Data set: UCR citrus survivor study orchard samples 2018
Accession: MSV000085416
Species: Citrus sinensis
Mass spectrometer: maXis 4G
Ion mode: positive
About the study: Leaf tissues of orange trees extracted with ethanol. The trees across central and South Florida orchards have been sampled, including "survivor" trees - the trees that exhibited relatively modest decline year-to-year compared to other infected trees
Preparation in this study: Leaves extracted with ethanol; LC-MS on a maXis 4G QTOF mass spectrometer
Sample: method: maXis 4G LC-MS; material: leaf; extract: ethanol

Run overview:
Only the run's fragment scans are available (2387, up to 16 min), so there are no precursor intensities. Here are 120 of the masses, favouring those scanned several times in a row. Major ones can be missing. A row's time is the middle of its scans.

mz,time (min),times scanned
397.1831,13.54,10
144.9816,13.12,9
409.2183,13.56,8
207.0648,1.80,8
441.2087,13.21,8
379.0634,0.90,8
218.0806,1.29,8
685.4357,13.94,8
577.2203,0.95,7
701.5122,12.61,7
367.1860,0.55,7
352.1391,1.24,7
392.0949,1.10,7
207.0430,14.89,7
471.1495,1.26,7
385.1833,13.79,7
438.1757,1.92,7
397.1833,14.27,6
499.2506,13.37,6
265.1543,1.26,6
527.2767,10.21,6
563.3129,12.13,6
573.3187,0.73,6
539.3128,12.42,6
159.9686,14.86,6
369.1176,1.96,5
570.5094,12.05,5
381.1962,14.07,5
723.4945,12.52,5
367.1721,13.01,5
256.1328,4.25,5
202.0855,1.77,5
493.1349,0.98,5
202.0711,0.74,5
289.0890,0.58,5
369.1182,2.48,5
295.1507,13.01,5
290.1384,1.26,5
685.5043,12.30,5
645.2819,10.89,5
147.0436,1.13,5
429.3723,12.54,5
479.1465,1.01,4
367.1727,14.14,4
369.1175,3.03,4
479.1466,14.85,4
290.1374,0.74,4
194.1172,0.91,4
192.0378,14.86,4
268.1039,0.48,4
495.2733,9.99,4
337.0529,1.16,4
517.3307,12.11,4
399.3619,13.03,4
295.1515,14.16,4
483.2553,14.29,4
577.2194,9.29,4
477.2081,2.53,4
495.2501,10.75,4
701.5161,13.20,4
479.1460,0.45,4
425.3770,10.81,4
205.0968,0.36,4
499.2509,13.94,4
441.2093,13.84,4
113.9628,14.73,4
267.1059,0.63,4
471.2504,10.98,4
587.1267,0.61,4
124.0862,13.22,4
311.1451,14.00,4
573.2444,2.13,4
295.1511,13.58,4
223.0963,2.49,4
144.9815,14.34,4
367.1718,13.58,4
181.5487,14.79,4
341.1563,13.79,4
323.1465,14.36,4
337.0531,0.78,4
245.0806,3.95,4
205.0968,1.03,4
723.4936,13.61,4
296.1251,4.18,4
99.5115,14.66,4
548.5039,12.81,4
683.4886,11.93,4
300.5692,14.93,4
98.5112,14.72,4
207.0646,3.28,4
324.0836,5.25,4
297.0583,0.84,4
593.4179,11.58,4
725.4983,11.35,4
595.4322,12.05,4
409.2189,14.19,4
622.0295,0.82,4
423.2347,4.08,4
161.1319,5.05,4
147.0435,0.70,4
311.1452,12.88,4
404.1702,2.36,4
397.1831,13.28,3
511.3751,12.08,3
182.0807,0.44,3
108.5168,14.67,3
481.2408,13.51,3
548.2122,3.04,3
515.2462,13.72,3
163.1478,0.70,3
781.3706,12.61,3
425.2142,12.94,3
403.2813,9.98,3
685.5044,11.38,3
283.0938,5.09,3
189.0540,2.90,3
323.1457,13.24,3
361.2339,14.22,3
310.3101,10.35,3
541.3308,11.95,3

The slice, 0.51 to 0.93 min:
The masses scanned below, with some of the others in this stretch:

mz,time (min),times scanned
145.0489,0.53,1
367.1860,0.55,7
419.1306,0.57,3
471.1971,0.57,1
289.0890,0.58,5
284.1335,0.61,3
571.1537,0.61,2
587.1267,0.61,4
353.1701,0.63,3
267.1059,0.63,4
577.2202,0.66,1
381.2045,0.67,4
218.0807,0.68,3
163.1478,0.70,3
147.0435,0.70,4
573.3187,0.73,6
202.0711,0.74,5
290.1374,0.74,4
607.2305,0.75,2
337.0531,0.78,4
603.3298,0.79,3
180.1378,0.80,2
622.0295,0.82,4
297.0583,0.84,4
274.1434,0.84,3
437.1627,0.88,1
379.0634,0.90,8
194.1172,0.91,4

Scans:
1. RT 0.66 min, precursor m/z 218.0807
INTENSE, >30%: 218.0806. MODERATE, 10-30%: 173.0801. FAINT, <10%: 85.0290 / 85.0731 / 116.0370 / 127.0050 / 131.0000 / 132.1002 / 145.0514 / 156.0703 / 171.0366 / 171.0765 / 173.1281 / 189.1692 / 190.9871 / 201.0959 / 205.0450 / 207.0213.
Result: The ion is C12H12NO3+. This scan alone may not settle the call.

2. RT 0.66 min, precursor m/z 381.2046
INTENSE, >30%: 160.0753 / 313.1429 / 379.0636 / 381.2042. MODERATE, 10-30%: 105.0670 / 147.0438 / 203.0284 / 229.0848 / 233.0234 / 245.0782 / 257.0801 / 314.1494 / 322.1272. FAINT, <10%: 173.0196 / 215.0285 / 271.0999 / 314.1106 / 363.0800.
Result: Ion formula probably C24H29O4+.

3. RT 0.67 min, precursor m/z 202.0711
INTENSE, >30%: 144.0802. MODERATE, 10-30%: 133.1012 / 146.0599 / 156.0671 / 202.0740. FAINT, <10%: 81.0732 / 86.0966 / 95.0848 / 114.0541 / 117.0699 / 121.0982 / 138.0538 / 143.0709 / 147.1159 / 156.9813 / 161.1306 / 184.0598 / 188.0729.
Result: Ion formula probably C8H12NO5+. This scan alone may not settle the call. Some main peaks are unassigned, so the spectrum may be mixed.

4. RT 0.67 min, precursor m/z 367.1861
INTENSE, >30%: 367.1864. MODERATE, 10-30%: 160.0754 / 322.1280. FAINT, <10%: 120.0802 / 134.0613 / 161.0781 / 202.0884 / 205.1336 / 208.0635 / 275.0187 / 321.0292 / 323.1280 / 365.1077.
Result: Tentatively CN(C)CCc1c[nH]c2ccc(OC3OC(CO)C(O)C(O)C3O)cc12 or a related isomer (C18H26N2O6, [M+H]+). (p = 0.54).
Peaks: m/z 160.0754 C10H10NO+; m/z 367.1864 precursor

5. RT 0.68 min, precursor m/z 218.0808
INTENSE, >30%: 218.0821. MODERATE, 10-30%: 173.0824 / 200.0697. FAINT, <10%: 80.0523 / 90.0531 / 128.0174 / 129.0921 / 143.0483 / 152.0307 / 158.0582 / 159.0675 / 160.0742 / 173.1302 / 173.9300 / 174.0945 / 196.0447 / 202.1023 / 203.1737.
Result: Neutral losses: H2O to 200.0697, C2H5NO2 to 143.0483. Candidate ion formulas, none certain: C12H12NO3+ 0.95. If right, neutral C12H11NO3, [M+H]+. Under C12H12NO3+: assigned product ions: 200.0697 C12H10NO2+, 160.0742 C10H10NO+, 143.0483 C10H7O+. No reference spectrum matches.

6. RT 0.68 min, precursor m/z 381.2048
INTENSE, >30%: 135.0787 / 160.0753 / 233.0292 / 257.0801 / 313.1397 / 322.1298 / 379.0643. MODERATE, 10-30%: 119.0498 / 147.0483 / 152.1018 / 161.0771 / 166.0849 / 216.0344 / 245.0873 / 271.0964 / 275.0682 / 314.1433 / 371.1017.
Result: Ion formula probably C24H29O4+. This scan alone may not settle the call. Some main peaks are unassigned, so the spectrum may be mixed.

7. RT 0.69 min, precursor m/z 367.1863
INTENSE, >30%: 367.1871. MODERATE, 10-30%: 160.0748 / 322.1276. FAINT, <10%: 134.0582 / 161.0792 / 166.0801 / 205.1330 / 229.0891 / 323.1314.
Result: Neutral losses: C2H7N to 322.1276. Candidate ion formulas, none certain: C19H31N2OS2+ 0.30. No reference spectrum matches.

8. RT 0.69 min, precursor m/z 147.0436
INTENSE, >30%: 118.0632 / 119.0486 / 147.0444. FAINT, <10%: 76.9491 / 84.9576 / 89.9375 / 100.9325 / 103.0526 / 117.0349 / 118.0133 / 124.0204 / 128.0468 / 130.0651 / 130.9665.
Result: The ion is C9H7O2+. This scan alone may not settle the call.

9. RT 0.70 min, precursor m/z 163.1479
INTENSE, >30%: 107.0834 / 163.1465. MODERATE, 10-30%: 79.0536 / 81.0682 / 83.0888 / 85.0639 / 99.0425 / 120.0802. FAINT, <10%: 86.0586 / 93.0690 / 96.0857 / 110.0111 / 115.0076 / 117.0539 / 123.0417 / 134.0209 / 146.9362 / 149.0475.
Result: Low-mass fragments fit 93.0690 C7H9+, 79.0536 C6H7+. No confident formula. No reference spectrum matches.

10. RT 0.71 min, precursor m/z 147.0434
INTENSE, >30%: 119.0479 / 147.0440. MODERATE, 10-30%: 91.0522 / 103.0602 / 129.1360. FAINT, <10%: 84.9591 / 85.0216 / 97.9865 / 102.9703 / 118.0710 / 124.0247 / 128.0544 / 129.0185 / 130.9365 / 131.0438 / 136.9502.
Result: Ion formula probably C9H7O2+.

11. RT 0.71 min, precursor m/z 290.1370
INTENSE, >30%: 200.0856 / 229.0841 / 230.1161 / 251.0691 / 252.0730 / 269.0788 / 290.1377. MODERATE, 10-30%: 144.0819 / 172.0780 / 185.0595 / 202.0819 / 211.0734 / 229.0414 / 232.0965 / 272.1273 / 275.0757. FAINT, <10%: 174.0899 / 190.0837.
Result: Ion formula probably C16H20NO4+. This scan alone may not settle the call.

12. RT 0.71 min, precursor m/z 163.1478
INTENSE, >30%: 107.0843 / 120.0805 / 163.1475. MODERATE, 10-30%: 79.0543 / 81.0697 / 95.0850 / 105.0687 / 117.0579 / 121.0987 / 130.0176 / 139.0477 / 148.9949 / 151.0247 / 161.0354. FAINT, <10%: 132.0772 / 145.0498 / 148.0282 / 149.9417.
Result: Neutral losses: C4H8 to 107.0843, C5H8 to 95.0850. Low-mass fragments fit 95.0850 C7H11+, 81.0697 C6H9+, 79.0543 C6H7+. No confident formula. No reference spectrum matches.

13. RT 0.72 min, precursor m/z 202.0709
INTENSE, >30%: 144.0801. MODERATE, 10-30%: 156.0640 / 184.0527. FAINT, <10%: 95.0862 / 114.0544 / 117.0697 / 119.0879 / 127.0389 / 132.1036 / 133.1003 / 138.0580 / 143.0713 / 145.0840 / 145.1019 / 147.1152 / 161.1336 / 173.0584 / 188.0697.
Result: Ion formula probably C8H12NO5+. This scan alone may not settle the call. Some main peaks are unassigned, so the spectrum may be mixed.

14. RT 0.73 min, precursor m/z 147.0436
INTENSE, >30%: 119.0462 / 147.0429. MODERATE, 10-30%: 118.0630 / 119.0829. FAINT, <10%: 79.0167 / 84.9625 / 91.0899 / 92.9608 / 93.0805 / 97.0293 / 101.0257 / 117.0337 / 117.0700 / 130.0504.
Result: Ion formula probably C9H7O2+.

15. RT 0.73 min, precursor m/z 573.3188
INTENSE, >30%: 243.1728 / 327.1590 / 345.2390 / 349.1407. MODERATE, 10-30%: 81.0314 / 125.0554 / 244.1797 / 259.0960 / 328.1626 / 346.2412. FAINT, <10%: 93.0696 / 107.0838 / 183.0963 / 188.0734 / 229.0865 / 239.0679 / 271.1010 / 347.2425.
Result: Ion formula probably C34H46NaO6+. (p = 0.57).
Peaks: m/z 81.0314 C3H6NaO+; m/z 93.0696 C7H9+; m/z 243.1728 C17H23O+; m/z 259.0960 C15H15O4+; m/z 345.2390 C20H34NaO3+; m/z 349.1407 C22H21O4+

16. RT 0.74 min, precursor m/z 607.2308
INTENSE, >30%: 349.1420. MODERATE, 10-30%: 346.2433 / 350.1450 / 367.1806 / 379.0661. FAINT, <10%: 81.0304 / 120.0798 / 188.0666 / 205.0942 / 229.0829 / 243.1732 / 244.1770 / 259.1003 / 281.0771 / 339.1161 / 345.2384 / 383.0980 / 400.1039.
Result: Ion formula probably C35H36NaO8+. This scan alone may not settle the call. (p = 0.71).
Peaks: m/z 229.0829 C12H14NaO3+; m/z 281.0771 C15H14NaO4+; m/z 349.1420 C22H21O4+

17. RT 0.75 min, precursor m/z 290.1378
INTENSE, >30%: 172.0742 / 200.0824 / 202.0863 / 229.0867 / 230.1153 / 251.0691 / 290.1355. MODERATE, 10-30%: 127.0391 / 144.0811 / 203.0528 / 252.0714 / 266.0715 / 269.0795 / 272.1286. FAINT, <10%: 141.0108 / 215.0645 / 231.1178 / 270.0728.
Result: Ion formula probably C16H20NO4+.

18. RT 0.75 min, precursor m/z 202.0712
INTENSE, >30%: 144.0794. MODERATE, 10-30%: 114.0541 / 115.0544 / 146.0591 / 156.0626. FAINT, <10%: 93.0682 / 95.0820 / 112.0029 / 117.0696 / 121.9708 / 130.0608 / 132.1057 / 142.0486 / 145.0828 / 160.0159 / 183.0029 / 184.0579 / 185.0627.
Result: Ion formula probably C8H12NO5+. This scan alone may not settle the call.

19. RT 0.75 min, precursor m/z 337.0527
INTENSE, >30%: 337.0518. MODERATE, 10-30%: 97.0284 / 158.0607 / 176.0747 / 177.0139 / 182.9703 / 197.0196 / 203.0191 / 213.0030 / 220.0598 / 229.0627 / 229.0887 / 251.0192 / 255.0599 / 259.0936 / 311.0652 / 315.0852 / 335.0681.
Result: Ion formula probably C13H14NaO9+. This ion alone may not settle the call.

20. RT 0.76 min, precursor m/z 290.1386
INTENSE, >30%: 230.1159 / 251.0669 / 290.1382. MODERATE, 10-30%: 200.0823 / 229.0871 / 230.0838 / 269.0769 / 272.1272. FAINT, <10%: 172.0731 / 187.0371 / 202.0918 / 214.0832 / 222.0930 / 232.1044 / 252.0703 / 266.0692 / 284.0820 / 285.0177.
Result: Ion formula probably C16H20NO4+. This scan alone may not settle the call.

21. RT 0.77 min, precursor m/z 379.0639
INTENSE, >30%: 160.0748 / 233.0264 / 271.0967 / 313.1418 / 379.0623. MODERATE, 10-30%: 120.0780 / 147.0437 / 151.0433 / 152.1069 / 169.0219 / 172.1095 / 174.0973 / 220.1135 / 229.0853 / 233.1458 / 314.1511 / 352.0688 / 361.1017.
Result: Ion formula probably C15H16NaO10+. This scan alone may not settle the call.

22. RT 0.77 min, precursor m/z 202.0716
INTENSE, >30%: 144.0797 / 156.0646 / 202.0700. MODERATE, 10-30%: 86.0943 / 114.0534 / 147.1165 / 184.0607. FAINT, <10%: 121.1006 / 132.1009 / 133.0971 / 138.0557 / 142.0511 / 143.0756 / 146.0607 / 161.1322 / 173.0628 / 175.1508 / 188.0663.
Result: Neutral losses: H2O to 184.0607. Low-mass fragments fit 156.0646 C7H10NO3+, 144.0797 C10H10N+. No confident formula. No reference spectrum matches.

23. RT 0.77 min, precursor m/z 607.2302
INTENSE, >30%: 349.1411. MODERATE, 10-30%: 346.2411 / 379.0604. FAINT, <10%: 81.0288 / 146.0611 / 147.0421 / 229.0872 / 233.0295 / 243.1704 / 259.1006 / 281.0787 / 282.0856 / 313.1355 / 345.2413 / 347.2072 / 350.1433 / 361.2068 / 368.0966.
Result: Likely formula C35H36O8 ([M+Na]+, ion C35H36NaO8+). This scan alone may not settle the call. (p = 0.74).
Peaks: m/z 243.1704 C15H24NaO+; m/z 281.0787 C17H13O4+; m/z 349.1411 C22H21O4+

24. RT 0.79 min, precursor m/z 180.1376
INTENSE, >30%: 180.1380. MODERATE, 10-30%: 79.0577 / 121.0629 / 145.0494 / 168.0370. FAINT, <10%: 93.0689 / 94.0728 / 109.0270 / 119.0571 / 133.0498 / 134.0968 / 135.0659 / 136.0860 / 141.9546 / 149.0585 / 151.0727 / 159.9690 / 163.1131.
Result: Ion formula probably C11H18NO+. This scan alone may not settle the call.

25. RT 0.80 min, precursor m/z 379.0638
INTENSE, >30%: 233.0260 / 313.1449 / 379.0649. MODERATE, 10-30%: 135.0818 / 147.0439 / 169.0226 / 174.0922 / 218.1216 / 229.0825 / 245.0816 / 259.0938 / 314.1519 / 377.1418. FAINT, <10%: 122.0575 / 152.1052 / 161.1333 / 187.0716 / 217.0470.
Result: No confident formula. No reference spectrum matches.

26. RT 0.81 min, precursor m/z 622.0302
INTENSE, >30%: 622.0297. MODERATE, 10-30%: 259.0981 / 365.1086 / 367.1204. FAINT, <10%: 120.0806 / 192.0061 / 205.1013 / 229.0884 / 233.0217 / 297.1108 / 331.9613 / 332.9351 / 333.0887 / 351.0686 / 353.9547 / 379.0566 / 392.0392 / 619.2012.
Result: Low-mass fragments fit 120.0806 C8H10N+. Commonly read as 120.0806 (phenylalanine immonium), though other structures fit. No confident formula. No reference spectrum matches.

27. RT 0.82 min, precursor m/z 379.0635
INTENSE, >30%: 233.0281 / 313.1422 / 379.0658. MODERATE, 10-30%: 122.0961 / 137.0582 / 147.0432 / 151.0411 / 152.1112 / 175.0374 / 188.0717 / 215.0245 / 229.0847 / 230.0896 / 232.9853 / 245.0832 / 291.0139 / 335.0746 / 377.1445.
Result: Low-mass fragments fit 122.0961 C8H12N+. No confident formula. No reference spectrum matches.

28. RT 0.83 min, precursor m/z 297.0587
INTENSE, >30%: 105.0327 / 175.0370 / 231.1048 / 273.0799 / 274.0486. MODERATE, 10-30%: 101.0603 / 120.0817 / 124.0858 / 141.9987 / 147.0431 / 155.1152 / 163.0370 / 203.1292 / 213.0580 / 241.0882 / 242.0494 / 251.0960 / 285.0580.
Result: No confident formula. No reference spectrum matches.

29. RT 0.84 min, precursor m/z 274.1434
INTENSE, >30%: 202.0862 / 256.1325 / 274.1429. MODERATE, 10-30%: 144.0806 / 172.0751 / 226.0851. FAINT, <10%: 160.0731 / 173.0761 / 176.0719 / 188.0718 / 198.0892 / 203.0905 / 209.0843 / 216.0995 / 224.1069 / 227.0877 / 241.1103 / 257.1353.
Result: The ion is C16H20NO3+. This scan alone may not settle the call. (p = 0.96).
Peaks: m/z 144.0806 C10H10N+ loss of C6H10O3; m/z 172.0751 C11H10NO+ loss of C5H10O2; m/z 226.0851 C14H12NO2+; m/z 256.1325 C16H18NO2+ loss of H2O; m/z 274.1429 precursor
Possible structures (probability): Edulinine, COc1c(CC(O)C(C)(C)O)c(=O)n(C)c2ccccc12 as [M+H-H2O]+ 0.27; Orijanone, COc1c(CC(=O)C(C)C)c(=O)n(C)c2ccccc12 as [M+H]+ 0.08; C=C(C)C(O)Cc1c(OC)c2ccccc2n(C)c1=O as [M+H]+ 0.05; not listed 0.60

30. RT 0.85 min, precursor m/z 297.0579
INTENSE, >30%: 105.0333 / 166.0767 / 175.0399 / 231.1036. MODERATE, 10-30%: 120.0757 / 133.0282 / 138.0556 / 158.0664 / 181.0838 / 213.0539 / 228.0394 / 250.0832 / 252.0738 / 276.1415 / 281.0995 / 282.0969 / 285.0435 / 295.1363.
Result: No confident formula. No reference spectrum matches.

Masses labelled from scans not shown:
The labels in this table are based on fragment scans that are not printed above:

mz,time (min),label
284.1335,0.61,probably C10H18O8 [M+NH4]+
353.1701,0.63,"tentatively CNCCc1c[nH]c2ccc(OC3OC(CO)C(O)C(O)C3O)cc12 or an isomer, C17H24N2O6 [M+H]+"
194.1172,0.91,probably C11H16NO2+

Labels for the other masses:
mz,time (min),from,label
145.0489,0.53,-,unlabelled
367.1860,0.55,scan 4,"tentatively CN(C)CCc1c[nH]c2ccc(OC3OC(CO)C(O)C(O)C3O)cc12 or an isomer, C18H26N2O6 [M+H]+"
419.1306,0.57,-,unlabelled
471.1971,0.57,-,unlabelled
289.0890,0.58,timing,probably [M+Na]+ of the molecule that gives 284.1335 (C10H18O8)
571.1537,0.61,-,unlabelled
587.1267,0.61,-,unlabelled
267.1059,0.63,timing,probably [M+H]+ of the molecule that gives 284.1335 (C10H18O8)
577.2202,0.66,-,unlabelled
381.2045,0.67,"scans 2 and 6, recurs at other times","tentatively C24H29O4+ (perhaps background, or a peak's tail)"
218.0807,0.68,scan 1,probably C12H12NO3+
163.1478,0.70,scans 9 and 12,unlabelled
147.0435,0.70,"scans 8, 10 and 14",probably C9H7O2+
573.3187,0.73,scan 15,tentatively C34H46NaO6+
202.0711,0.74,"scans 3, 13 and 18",tentatively C8H12NO5+ (the spectrum may be mixed)
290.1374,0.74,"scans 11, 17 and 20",tentatively C16H20NO4+
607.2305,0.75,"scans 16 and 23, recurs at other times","probably C35H36O8 [M+Na]+ (perhaps background, or a peak's tail)"
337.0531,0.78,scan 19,tentatively C13H14NaO9+
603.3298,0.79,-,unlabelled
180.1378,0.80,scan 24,tentatively C11H18NO+
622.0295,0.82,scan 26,unlabelled
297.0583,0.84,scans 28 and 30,unlabelled
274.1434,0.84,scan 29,probably C16H20NO3+
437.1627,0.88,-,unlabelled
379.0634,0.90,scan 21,tentatively C15H16NaO10+

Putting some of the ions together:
- At 0.61 min, 3 masses probably come from one molecule, C10H18O8: 284.1335 [M+NH4]+, 267.1059 [M+H]+ and 289.0890 [M+Na]+.